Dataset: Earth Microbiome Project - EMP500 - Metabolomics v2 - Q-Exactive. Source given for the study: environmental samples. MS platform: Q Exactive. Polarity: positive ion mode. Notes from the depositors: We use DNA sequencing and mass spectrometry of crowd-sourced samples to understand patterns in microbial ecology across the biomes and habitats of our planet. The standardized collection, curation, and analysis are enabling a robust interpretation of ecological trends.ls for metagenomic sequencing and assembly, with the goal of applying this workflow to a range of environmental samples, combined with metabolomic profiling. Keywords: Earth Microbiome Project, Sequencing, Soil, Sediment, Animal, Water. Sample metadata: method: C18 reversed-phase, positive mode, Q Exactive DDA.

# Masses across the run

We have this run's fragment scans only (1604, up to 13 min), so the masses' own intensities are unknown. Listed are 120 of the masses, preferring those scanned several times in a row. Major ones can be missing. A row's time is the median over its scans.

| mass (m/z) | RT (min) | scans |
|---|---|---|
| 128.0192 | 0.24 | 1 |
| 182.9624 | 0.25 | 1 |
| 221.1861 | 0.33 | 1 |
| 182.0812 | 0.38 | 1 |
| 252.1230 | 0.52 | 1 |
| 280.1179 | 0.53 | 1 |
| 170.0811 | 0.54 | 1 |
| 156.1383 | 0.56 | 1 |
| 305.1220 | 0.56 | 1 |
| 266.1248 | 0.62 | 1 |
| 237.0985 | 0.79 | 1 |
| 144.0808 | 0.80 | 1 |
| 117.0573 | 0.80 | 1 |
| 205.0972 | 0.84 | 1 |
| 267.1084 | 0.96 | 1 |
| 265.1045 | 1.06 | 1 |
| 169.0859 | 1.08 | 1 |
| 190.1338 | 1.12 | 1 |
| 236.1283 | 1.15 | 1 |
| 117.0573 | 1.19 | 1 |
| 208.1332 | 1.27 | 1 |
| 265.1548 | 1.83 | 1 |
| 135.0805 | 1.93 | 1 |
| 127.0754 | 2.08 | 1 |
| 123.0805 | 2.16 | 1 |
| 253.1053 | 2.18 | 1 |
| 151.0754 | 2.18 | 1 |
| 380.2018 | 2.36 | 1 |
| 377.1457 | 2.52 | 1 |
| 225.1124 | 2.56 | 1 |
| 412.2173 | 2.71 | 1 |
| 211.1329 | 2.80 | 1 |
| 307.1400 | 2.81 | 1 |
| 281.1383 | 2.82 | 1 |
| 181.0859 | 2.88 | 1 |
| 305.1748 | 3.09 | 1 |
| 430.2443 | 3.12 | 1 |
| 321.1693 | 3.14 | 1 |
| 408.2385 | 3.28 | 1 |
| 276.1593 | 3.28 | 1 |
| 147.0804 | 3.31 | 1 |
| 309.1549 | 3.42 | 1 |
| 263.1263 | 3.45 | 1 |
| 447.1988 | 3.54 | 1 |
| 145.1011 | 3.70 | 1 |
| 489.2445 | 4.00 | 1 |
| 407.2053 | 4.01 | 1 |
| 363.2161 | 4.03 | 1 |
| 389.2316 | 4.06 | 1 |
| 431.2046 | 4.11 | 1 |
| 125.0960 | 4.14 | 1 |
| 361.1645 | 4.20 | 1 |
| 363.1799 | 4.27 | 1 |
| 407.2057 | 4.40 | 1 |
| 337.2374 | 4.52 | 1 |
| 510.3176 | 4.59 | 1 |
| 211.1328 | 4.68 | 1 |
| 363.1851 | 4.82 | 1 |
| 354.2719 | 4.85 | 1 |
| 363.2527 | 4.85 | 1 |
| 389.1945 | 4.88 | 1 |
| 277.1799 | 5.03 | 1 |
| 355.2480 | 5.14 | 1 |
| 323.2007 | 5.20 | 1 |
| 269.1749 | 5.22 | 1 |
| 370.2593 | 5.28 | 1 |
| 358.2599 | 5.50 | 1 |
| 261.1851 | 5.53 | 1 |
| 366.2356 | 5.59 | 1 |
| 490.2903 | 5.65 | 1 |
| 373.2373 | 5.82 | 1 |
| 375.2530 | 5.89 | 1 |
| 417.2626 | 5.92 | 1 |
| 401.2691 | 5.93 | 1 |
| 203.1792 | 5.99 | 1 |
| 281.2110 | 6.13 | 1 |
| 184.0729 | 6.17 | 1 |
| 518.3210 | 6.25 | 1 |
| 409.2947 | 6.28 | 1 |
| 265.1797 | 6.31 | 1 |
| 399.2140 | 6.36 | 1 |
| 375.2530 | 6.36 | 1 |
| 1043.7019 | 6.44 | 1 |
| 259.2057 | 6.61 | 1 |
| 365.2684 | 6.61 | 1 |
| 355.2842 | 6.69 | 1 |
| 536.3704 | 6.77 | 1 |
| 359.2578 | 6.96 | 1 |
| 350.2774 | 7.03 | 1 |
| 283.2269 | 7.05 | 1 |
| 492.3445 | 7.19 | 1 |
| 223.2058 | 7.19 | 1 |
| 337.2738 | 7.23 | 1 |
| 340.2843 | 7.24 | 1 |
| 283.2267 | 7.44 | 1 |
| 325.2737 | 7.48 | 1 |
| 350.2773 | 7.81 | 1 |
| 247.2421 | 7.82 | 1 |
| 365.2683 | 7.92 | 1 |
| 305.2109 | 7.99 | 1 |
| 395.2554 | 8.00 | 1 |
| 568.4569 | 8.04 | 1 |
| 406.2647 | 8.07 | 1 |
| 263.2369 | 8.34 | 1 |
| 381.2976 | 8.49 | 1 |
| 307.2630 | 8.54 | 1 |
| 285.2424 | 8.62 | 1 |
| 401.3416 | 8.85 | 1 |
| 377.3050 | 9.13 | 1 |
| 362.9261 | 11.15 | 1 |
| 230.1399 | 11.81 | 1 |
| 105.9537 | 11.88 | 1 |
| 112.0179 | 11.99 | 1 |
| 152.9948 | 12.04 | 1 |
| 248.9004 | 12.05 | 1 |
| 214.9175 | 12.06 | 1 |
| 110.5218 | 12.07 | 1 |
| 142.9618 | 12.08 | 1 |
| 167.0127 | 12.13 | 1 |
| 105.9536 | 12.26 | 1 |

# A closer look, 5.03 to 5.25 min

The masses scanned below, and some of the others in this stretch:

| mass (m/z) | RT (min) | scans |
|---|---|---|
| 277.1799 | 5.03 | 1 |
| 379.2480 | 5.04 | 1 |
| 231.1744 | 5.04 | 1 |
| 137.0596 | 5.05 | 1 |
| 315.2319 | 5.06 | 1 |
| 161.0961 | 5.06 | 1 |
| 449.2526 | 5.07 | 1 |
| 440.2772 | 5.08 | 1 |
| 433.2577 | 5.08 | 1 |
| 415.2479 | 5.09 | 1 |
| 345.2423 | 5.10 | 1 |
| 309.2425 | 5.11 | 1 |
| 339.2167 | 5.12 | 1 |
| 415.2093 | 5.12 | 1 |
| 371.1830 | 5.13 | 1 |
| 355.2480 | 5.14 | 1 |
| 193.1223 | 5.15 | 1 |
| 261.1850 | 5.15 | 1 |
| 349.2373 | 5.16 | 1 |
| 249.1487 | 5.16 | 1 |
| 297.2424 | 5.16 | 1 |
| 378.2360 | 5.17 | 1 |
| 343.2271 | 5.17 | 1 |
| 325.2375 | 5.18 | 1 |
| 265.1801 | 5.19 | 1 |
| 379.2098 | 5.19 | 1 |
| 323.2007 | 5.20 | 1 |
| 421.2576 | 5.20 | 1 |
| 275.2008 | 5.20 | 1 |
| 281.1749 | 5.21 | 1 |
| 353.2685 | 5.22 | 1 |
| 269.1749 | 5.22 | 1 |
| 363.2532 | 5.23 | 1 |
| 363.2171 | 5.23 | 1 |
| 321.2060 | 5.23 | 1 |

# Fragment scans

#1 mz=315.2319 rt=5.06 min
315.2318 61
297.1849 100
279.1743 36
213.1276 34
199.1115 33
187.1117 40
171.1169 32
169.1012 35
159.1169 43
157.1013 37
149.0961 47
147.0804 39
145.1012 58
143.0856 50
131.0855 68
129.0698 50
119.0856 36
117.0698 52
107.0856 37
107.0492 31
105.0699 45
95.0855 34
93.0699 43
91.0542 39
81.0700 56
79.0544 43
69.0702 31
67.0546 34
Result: Composition C21H31O2+; not identified further.
Assigned peaks: m/z 67.0546 C5H7+; m/z 69.0702 C5H9+; m/z 79.0544 C6H7+; m/z 81.0700 C6H9+; m/z 91.0542 C7H7+; m/z 93.0699 C7H9+; m/z 95.0855 C7H11+; m/z 105.0699 C8H9+; m/z 107.0492 C7H7O+; m/z 107.0856 C8H11+; m/z 117.0698 C9H9+; m/z 119.0856 C9H11+; m/z 129.0698 C10H9+; m/z 143.0856 C11H11+; m/z 147.0804 C10H11O+; m/z 149.0961 C10H13O+; m/z 157.1013 C12H13+; m/z 159.1169 C12H15+; m/z 169.1012 C13H13+; m/z 171.1169 C13H15+; m/z 187.1117 C13H15O+; m/z 199.1115 C14H15O+; m/z 213.1276 C15H17O+; m/z 315.2318 precursor

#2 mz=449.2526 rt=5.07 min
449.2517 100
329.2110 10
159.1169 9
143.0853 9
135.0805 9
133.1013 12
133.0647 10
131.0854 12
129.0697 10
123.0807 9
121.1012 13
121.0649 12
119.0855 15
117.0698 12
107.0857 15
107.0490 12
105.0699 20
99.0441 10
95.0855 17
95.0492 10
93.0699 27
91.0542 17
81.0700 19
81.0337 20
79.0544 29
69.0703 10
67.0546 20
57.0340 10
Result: Fragments with one fitting formula: 159.1169 C12H15+, 143.0853 C11H11+, 129.0697 C10H9+, 123.0807 C8H11O+, 121.0649 C8H9O+, 119.0855 C9H11+, 117.0698 C9H9+, 107.0857 C8H11+, 107.0490 C7H7O+, 105.0699 C8H9+, 99.0441 C5H7O2+, 95.0855 C7H11+, 95.0492 C6H7O+, 93.0699 C7H9+, 91.0542 C7H7+, 81.0700 C6H9+, 81.0337 C5H5O+, 79.0544 C6H7+, 69.0703 C5H9+, 67.0546 C5H7+, 57.0340 C3H5O+. Commonly read as 91.0542 (benzyl or tropylium), though other structures fit. Formula candidates: C25H37O7+ 0.49.

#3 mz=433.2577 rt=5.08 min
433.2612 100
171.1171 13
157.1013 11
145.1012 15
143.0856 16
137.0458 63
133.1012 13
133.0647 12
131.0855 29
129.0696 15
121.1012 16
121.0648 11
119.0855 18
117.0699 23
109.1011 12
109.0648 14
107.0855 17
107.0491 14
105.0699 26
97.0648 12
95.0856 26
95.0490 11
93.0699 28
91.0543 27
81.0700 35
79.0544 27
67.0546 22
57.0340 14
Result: Fragments with one fitting formula: 171.1171 C13H15+, 157.1013 C12H13+, 143.0856 C11H11+, 137.0458 C5H5N4O+, 129.0696 C10H9+, 121.0648 C8H9O+, 119.0855 C9H11+, 117.0699 C9H9+, 109.1011 C8H13+, 109.0648 C7H9O+, 107.0855 C8H11+, 107.0491 C7H7O+, 105.0699 C8H9+, 97.0648 C6H9O+, 95.0856 C7H11+, 95.0490 C6H7O+, 93.0699 C7H9+, 91.0543 C7H7+, 81.0700 C6H9+, 79.0544 C6H7+, 67.0546 C5H7+, 57.0340 C3H5O+. Commonly read as 91.0543 (benzyl or tropylium), though other structures fit.

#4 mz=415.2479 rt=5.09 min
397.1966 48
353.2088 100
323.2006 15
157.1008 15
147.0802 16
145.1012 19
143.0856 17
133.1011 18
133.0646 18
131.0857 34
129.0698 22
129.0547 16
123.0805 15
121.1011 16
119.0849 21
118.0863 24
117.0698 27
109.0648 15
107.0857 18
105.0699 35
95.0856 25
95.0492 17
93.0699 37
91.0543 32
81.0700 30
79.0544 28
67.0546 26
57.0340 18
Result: Fragments with one fitting formula: 157.1008 C12H13+, 143.0856 C11H11+, 129.0698 C10H9+, 129.0547 C6H9O3+, 123.0805 C8H11O+, 118.0863 C5H12NO2+, 117.0698 C9H9+, 109.0648 C7H9O+, 107.0857 C8H11+, 105.0699 C8H9+, 95.0856 C7H11+, 95.0492 C6H7O+, 93.0699 C7H9+, 91.0543 C7H7+, 81.0700 C6H9+, 79.0544 C6H7+, 67.0546 C5H7+, 57.0340 C3H5O+. Commonly read as 91.0543 (benzyl or tropylium), though other structures fit.

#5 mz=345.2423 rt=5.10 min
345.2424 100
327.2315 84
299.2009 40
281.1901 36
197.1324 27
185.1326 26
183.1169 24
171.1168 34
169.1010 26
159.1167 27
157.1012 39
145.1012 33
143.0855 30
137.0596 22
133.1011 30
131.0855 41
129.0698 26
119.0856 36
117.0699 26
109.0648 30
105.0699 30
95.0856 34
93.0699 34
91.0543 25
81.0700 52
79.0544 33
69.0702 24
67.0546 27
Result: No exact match. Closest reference: FA 20:5;O ([M+H-H2O]+ 301.2162), shifted by +44.0262 (+C2H4O). That gives C22H33O3+. The link is tentative.
Assigned peaks: m/z 67.0546 C5H7+; m/z 69.0702 C5H9+; m/z 79.0544 C6H7+; m/z 81.0700 C6H9+; m/z 91.0543 C7H7+; m/z 93.0699 C7H9+; m/z 95.0856 C7H11+; m/z 105.0699 C8H9+; m/z 117.0699 C9H9+; m/z 119.0856 C9H11+; m/z 129.0698 C10H9+; m/z 143.0855 C11H11+; m/z 157.1012 C12H13+; m/z 159.1167 C12H15+; m/z 169.1010 C13H13+; m/z 171.1168 C13H15+; m/z 183.1169 C14H15+; m/z 185.1326 C14H17+; m/z 197.1324 C15H17+; m/z 281.1901 C20H25O+; m/z 299.2009 C20H27O2+ loss of C2H6O; m/z 327.2315 C22H31O2+ loss of H2O; m/z 345.2424 precursor

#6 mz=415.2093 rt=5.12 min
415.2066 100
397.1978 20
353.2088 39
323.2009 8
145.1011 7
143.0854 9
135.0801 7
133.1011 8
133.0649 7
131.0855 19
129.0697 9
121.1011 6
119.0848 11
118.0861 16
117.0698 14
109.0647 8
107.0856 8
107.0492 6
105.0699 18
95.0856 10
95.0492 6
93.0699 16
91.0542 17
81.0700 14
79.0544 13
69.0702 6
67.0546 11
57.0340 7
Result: Ion C22H32NaO6+, likely [M+Na]+ of C22H32O6; structure open.
Structure candidates for C22H32O6 [M+Na]+, most likely first: Blinin, CC(=O)OCC12CCC(C)C(C)(CCC3=CC(=O)OC3)C1CC(O)C=C2CO 0.34; Ajugarin II, CC(=O)OCC12C(O)CC(C)C(C)(CCC3=CC(=O)OC3)C1CCCC21CO1 0.04; not listed 0.62
Assigned peaks: m/z 57.0340 C3H5O+; m/z 67.0546 C5H7+; m/z 69.0702 C5H9+; m/z 79.0544 C6H7+; m/z 81.0700 C6H9+; m/z 91.0542 C7H7+; m/z 93.0699 C7H9+; m/z 95.0492 C6H7O+; m/z 95.0856 C7H11+; m/z 105.0699 C8H9+; m/z 107.0492 C7H7O+; m/z 107.0856 C8H11+; m/z 109.0647 C7H9O+; m/z 117.0698 C9H9+; m/z 119.0848 C9H11+; m/z 129.0697 C10H9+; m/z 133.0649 C9H9O+; m/z 143.0854 C11H11+; m/z 323.2009 C22H27O2+; m/z 353.2088 C21H30NaO3+ loss of CH2O3; m/z 397.1978 C22H30NaO5+ loss of H2O; m/z 415.2066 precursor

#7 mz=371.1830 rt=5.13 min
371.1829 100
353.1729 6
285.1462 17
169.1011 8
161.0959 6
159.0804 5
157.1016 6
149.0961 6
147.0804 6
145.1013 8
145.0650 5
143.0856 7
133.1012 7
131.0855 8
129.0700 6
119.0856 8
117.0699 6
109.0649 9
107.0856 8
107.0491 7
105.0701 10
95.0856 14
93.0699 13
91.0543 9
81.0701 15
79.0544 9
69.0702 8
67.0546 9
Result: Composition C20H28NaO5+; not identified further. Another ion of the same compound would help confirm this.
Assigned peaks: m/z 67.0546 C5H7+; m/z 69.0702 C5H9+; m/z 79.0544 C6H7+; m/z 81.0701 C6H9+; m/z 91.0543 C7H7+; m/z 93.0699 C7H9+; m/z 95.0856 C7H11+; m/z 105.0701 C8H9+; m/z 107.0491 C7H7O+; m/z 107.0856 C8H11+; m/z 109.0649 C7H9O+; m/z 117.0699 C9H9+; m/z 119.0856 C9H11+; m/z 129.0700 C10H9+; m/z 143.0856 C11H11+; m/z 145.0650 C10H9O+; m/z 147.0804 C10H11O+; m/z 149.0961 C10H13O+; m/z 157.1016 C12H13+; m/z 159.0804 C11H11O+; m/z 161.0959 C11H13O+; m/z 169.1011 C13H13+; m/z 285.1462 C16H22NaO3+ loss of C4H6O2; m/z 353.1729 C20H26NaO4+ loss of H2O; m/z 371.1829 precursor

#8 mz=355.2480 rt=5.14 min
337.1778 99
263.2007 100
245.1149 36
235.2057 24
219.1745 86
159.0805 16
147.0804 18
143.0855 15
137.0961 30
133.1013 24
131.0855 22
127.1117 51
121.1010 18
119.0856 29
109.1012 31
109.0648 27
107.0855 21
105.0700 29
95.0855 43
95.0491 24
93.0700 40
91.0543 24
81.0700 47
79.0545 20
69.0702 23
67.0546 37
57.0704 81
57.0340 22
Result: Composition C20H35O5+; not identified further.
Assigned peaks: m/z 57.0340 C3H5O+; m/z 57.0704 C4H9+; m/z 67.0546 C5H7+; m/z 69.0702 C5H9+; m/z 79.0545 C6H7+; m/z 81.0700 C6H9+; m/z 91.0543 C7H7+; m/z 93.0700 C7H9+; m/z 95.0491 C6H7O+; m/z 95.0855 C7H11+; m/z 105.0700 C8H9+; m/z 107.0855 C8H11+; m/z 109.0648 C7H9O+; m/z 109.1012 C8H13+; m/z 119.0856 C9H11+; m/z 127.1117 C8H15O+; m/z 137.0961 C9H13O+; m/z 143.0855 C11H11+; m/z 147.0804 C10H11O+; m/z 159.0805 C11H11O+; m/z 219.1745 C15H23O+; m/z 235.2057 C16H27O+; m/z 263.2007 C17H27O2+ loss of C3H8O3

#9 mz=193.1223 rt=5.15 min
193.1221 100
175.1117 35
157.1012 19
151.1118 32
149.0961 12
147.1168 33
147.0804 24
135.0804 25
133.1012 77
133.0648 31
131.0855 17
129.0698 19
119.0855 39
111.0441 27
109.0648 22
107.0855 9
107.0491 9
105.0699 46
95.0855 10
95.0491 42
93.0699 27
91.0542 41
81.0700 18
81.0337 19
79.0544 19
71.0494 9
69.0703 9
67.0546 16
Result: [M+H-H2O]+ of C12H18O3; probably Jasmonic acid, CCC=CCC1C(=O)CCC1CC(=O)O or a near isomer.
Structure candidates for C12H18O3 [M+H-H2O]+, most likely first: Jasmonic acid, CCC=CCC1C(=O)CCC1CC(=O)O 0.11; not listed 0.89
Assigned peaks: m/z 67.0546 C5H7+; m/z 69.0703 C5H9+; m/z 71.0494 C4H7O+; m/z 79.0544 C6H7+; m/z 81.0337 C5H5O+; m/z 81.0700 C6H9+; m/z 91.0542 C7H7+; m/z 93.0699 C7H9+; m/z 95.0491 C6H7O+ loss of C6H10O; m/z 95.0855 C7H11+ loss of C5H6O2; m/z 105.0699 C8H9+ loss of C4H8O2; m/z 107.0491 C7H7O+ loss of C5H10O; m/z 107.0855 C8H11+ loss of C4H6O2; m/z 109.0648 C7H9O+ loss of C5H8O; m/z 111.0441 C6H7O2+ loss of C6H10; m/z 119.0855 C9H11+ loss of C3H6O2; m/z 129.0698 C10H9+; m/z 133.0648 C9H9O+ loss of C3H8O; m/z 147.0804 C10H11O+ loss of C2H6O; m/z 147.1168 C11H15+ loss of CH2O2; m/z 149.0961 C10H13O+ loss of C2H4O; m/z 151.1118 C10H15O+ loss of C2H2O; m/z 157.1012 C12H13+ loss of 2 H2O; m/z 175.1117 C12H15O+ loss of H2O; m/z 193.1221 precursor

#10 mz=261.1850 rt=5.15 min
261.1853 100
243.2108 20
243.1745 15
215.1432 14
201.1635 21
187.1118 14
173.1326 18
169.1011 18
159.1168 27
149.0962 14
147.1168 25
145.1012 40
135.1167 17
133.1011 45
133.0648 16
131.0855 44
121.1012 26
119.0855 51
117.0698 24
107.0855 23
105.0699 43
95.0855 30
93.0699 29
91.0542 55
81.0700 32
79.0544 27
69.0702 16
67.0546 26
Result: Composition C17H25O2+; not identified further.
Assigned peaks: m/z 67.0546 C5H7+; m/z 69.0702 C5H9+; m/z 79.0544 C6H7+; m/z 81.0700 C6H9+; m/z 91.0542 C7H7+; m/z 93.0699 C7H9+; m/z 95.0855 C7H11+; m/z 105.0699 C8H9+; m/z 107.0855 C8H11+; m/z 117.0698 C9H9+; m/z 119.0855 C9H11+; m/z 133.0648 C9H9O+; m/z 135.1167 C10H15+; m/z 147.1168 C11H15+; m/z 149.0962 C10H13O+; m/z 159.1168 C12H15+; m/z 173.1326 C13H17+ loss of C4H8O2; m/z 187.1118 C13H15O+ loss of C4H10O; m/z 201.1635 C15H21+ loss of C2H4O2; m/z 215.1432 C15H19O+ loss of C2H6O; m/z 243.1745 C17H23O+ loss of H2O; m/z 261.1853 precursor

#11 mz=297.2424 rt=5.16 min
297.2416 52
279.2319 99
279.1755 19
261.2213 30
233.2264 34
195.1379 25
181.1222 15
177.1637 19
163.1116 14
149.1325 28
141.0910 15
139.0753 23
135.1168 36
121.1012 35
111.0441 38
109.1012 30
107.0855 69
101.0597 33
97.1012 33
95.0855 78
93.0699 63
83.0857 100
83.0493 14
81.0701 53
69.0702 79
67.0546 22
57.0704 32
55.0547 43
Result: Composition C18H33O3+; not identified further.
Assigned peaks: m/z 55.0547 C4H7+; m/z 57.0704 C4H9+; m/z 67.0546 C5H7+; m/z 69.0702 C5H9+; m/z 81.0701 C6H9+; m/z 83.0493 C5H7O+; m/z 83.0857 C6H11+; m/z 93.0699 C7H9+; m/z 95.0855 C7H11+; m/z 97.1012 C7H13+; m/z 101.0597 C5H9O2+; m/z 107.0855 C8H11+; m/z 109.1012 C8H13+; m/z 111.0441 C6H7O2+; m/z 135.1168 C10H15+; m/z 139.0753 C8H11O2+; m/z 141.0910 C8H13O2+; m/z 149.1325 C11H17+; m/z 163.1116 C11H15O+; m/z 177.1637 C13H21+; m/z 181.1222 C11H17O2+; m/z 195.1379 C12H19O2+; m/z 233.2264 C17H29+ loss of CH2O2 + H2O; m/z 261.2213 C18H29O+ loss of 2 H2O; m/z 279.2319 C18H31O2+ loss of H2O; m/z 297.2416 precursor

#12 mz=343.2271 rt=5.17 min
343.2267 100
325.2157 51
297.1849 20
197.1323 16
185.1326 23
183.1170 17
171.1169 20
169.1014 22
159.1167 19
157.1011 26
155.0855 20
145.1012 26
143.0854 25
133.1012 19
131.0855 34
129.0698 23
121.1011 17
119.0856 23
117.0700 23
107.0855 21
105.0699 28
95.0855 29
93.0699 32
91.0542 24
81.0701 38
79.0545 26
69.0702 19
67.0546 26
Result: Composition C22H31O3+; not identified further.
Assigned peaks: m/z 67.0546 C5H7+; m/z 69.0702 C5H9+; m/z 79.0545 C6H7+; m/z 81.0701 C6H9+; m/z 91.0542 C7H7+; m/z 93.0699 C7H9+; m/z 95.0855 C7H11+; m/z 105.0699 C8H9+; m/z 107.0855 C8H11+; m/z 117.0700 C9H9+; m/z 119.0856 C9H11+; m/z 129.0698 C10H9+; m/z 143.0854 C11H11+; m/z 155.0855 C12H11+; m/z 157.1011 C12H13+; m/z 159.1167 C12H15+; m/z 169.1014 C13H13+; m/z 171.1169 C13H15+; m/z 183.1170 C14H15+; m/z 185.1326 C14H17+; m/z 197.1323 C15H17+; m/z 297.1849 C20H25O2+ loss of C2H6O; m/z 325.2157 C22H29O2+ loss of H2O; m/z 343.2267 precursor

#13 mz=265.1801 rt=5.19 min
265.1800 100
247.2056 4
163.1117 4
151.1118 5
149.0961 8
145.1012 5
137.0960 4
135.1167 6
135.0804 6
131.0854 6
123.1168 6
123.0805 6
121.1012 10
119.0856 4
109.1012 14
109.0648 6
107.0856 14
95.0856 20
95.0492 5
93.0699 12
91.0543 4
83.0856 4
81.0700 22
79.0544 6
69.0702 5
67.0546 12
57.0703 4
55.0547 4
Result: Composition C16H25O3+; not identified further.
Assigned peaks: m/z 55.0547 C4H7+; m/z 57.0703 C4H9+; m/z 67.0546 C5H7+; m/z 69.0702 C5H9+; m/z 79.0544 C6H7+; m/z 81.0700 C6H9+; m/z 83.0856 C6H11+; m/z 91.0543 C7H7+; m/z 93.0699 C7H9+; m/z 95.0492 C6H7O+; m/z 95.0856 C7H11+; m/z 107.0856 C8H11+; m/z 109.0648 C7H9O+; m/z 109.1012 C8H13+; m/z 119.0856 C9H11+; m/z 123.0805 C8H11O+; m/z 123.1168 C9H15+; m/z 135.1167 C10H15+; m/z 137.0960 C9H13O+; m/z 149.0961 C10H13O+; m/z 151.1118 C10H15O+; m/z 163.1117 C11H15O+; m/z 265.1800 precursor

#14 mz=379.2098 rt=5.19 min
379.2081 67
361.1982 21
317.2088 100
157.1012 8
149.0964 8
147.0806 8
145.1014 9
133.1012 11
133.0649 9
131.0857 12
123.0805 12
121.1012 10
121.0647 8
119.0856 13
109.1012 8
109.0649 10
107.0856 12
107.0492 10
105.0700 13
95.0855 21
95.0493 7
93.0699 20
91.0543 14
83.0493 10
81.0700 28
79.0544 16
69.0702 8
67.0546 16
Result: Ion formula probably C19H32NaO6+. Another ion of the same compound would help confirm this.
Assigned peaks: m/z 67.0546 C5H7+; m/z 69.0702 C5H9+; m/z 79.0544 C6H7+; m/z 81.0700 C6H9+; m/z 83.0493 C5H7O+; m/z 91.0543 C7H7+; m/z 93.0699 C7H9+; m/z 95.0493 C6H7O+; m/z 95.0855 C7H11+; m/z 105.0700 C8H9+; m/z 107.0492 C7H7O+; m/z 107.0856 C8H11+; m/z 109.0649 C7H9O+; m/z 109.1012 C8H13+; m/z 119.0856 C9H11+; m/z 121.0647 C8H9O+; m/z 123.0805 C8H11O+; m/z 133.0649 C9H9O+; m/z 147.0806 C10H11O+; m/z 149.0964 C10H13O+; m/z 157.1012 C12H13+; m/z 317.2088 C18H30NaO3+ loss of CH2O3; m/z 361.1982 C19H30NaO5+ loss of H2O; m/z 379.2081 precursor

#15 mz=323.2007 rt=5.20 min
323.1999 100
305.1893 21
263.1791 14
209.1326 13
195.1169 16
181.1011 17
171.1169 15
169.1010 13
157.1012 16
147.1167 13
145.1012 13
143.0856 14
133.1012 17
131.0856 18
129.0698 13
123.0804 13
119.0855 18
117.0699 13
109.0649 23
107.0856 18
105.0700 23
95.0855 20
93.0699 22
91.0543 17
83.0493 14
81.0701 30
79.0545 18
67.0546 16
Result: Composition C22H27O2+; not identified further.
Assigned peaks: m/z 67.0546 C5H7+; m/z 79.0545 C6H7+; m/z 81.0701 C6H9+; m/z 83.0493 C5H7O+; m/z 91.0543 C7H7+; m/z 93.0699 C7H9+; m/z 95.0855 C7H11+; m/z 105.0700 C8H9+; m/z 107.0856 C8H11+; m/z 109.0649 C7H9O+; m/z 117.0699 C9H9+; m/z 119.0855 C9H11+; m/z 123.0804 C8H11O+; m/z 129.0698 C10H9+; m/z 143.0856 C11H11+; m/z 147.1167 C11H15+; m/z 157.1012 C12H13+; m/z 169.1010 C13H13+; m/z 171.1169 C13H15+; m/z 181.1011 C14H13+; m/z 195.1169 C15H15+; m/z 209.1326 C16H17+; m/z 263.1791 C20H23+ loss of C2H4O2; m/z 305.1893 C22H25O+ loss of H2O; m/z 323.1999 precursor

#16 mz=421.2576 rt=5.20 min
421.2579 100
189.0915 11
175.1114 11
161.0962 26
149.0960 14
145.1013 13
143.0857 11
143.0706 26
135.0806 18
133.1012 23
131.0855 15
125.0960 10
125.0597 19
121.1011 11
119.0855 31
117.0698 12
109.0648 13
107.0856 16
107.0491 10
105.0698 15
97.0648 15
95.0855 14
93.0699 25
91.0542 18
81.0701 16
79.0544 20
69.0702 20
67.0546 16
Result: Appears at about the same time as scan 9, and together they fit one molecule, C12H18O3, as [M+H-H2O]+ there and [2M+H]+ here. That would make the ion C24H37O6+.
Assigned peaks: m/z 67.0546 C5H7+; m/z 69.0702 C5H9+; m/z 79.0544 C6H7+; m/z 81.0701 C6H9+; m/z 91.0542 C7H7+; m/z 93.0699 C7H9+; m/z 95.0855 C7H11+; m/z 97.0648 C6H9O+; m/z 105.0698 C8H9+; m/z 107.0491 C7H7O+; m/z 107.0856 C8H11+; m/z 109.0648 C7H9O+; m/z 117.0698 C9H9+; m/z 119.0855 C9H11+; m/z 125.0597 C7H9O2+; m/z 125.0960 C8H13O+; m/z 143.0706 C7H11O3+; m/z 143.0857 C11H11+; m/z 149.0960 C10H13O+; m/z 161.0962 C11H13O+; m/z 175.1114 C12H15O+; m/z 189.0915 C12H13O2+; m/z 421.2579 precursor

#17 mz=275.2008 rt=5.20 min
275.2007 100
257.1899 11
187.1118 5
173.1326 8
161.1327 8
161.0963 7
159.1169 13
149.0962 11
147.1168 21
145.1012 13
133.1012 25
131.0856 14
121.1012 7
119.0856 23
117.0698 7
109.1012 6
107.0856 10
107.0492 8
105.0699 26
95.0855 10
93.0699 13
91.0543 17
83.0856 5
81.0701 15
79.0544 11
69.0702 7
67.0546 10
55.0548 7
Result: Composition C18H27O2+; not identified further. Class: Fatty Acyls.
Assigned peaks: m/z 55.0548 C4H7+; m/z 67.0546 C5H7+; m/z 69.0702 C5H9+; m/z 79.0544 C6H7+; m/z 81.0701 C6H9+; m/z 83.0856 C6H11+; m/z 91.0543 C7H7+; m/z 93.0699 C7H9+; m/z 95.0855 C7H11+; m/z 105.0699 C8H9+; m/z 107.0492 C7H7O+; m/z 107.0856 C8H11+; m/z 109.1012 C8H13+; m/z 117.0698 C9H9+; m/z 119.0856 C9H11+; m/z 147.1168 C11H15+; m/z 149.0962 C10H13O+; m/z 159.1169 C12H15+; m/z 161.0963 C11H13O+; m/z 161.1327 C12H17+; m/z 173.1326 C13H17+; m/z 187.1118 C13H15O+ loss of C5H12O; m/z 257.1899 C18H25O+ loss of H2O; m/z 275.2007 precursor

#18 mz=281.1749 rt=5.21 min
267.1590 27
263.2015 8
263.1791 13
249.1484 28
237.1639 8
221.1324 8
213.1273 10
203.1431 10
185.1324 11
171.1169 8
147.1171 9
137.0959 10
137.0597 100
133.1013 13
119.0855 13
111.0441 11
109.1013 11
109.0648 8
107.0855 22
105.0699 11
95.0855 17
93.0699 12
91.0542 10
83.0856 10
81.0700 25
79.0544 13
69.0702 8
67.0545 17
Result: Composition C16H25O4+; not identified further.
Assigned peaks: m/z 67.0545 C5H7+; m/z 69.0702 C5H9+; m/z 79.0544 C6H7+; m/z 81.0700 C6H9+; m/z 83.0856 C6H11+; m/z 91.0542 C7H7+; m/z 93.0699 C7H9+; m/z 95.0855 C7H11+; m/z 105.0699 C8H9+; m/z 107.0855 C8H11+; m/z 109.0648 C7H9O+; m/z 109.1013 C8H13+; m/z 111.0441 C6H7O2+; m/z 119.0855 C9H11+; m/z 137.0597 C8H9O2+; m/z 137.0959 C9H13O+; m/z 147.1171 C11H15+; m/z 171.1169 C13H15+; m/z 185.1324 C14H17+; m/z 203.1431 C14H19O+ loss of C2H6O3; m/z 213.1273 C15H17O+; m/z 249.1484 C15H21O3+ loss of CH4O; m/z 267.1590 C15H23O4+ loss of CH2

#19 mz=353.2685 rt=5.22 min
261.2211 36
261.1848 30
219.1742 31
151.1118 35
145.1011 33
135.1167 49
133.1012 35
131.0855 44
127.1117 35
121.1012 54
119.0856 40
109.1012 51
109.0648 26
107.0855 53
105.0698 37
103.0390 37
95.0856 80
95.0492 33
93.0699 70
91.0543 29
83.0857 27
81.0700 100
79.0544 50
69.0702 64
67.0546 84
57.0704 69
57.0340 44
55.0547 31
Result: Composition C21H37O4+; not identified further.
Assigned peaks: m/z 55.0547 C4H7+; m/z 57.0340 C3H5O+; m/z 57.0704 C4H9+; m/z 67.0546 C5H7+; m/z 69.0702 C5H9+; m/z 79.0544 C6H7+; m/z 81.0700 C6H9+; m/z 83.0857 C6H11+; m/z 91.0543 C7H7+; m/z 93.0699 C7H9+; m/z 95.0492 C6H7O+; m/z 95.0856 C7H11+; m/z 103.0390 C4H7O3+; m/z 105.0698 C8H9+; m/z 107.0855 C8H11+; m/z 109.0648 C7H9O+; m/z 109.1012 C8H13+; m/z 119.0856 C9H11+; m/z 127.1117 C8H15O+; m/z 135.1167 C10H15+; m/z 151.1118 C10H15O+; m/z 219.1742 C15H23O+; m/z 261.2211 C18H29O+ loss of C3H8O3

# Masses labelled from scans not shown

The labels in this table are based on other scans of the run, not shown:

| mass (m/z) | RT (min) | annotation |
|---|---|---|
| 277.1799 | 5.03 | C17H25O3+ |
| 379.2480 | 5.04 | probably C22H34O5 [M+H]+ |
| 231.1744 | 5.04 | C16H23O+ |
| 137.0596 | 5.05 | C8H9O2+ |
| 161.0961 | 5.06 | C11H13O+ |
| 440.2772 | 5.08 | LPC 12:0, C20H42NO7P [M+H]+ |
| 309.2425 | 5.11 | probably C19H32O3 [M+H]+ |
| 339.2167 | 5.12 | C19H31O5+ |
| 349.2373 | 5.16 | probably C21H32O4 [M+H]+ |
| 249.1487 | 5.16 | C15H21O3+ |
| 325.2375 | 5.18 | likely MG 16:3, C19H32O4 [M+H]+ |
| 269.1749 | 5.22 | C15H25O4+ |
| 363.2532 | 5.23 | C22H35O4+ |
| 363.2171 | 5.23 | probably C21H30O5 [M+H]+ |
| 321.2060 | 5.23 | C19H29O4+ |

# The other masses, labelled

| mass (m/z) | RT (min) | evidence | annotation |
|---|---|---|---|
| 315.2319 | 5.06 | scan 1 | C21H31O2+ |
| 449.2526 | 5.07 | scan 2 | unknown |
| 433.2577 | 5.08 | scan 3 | unknown |
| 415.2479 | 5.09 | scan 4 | unknown |
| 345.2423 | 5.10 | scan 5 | C22H33O3+ |
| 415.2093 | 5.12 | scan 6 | probably C22H32O6 [M+Na]+ |
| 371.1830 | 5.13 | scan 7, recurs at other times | probably C20H28NaO5+ (perhaps background, or a peak's tail) |
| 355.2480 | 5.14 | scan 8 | C20H35O5+ |
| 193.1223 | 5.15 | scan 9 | likely Jasmonic acid or an isomer, C12H18O3 [M+H-H2O]+ |
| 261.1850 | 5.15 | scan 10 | C17H25O2+ |
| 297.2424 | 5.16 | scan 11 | C18H33O3+ |
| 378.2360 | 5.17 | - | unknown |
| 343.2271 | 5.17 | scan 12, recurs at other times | C22H31O3+ (perhaps background, or a peak's tail) |
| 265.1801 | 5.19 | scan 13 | C16H25O3+ |
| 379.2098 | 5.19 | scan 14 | tentatively C19H32NaO6+ |
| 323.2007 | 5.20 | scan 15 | C22H27O2+ |
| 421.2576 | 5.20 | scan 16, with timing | probably [2M+H]+ of the molecule that gives 193.1223 (likely Jasmonic acid or an isomer) |
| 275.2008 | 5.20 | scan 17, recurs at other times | C18H27O2+ (perhaps background, or a peak's tail) |
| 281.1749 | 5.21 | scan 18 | C16H25O4+ |
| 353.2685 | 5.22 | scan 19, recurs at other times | C21H37O4+ (perhaps background, or a peak's tail) |

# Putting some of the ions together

- At 5.15 min, 2 masses probably come from one molecule, likely Jasmonic acid or an isomer (C12H18O3): 193.1223 [M+H-H2O]+ and 421.2576 [2M+H]+.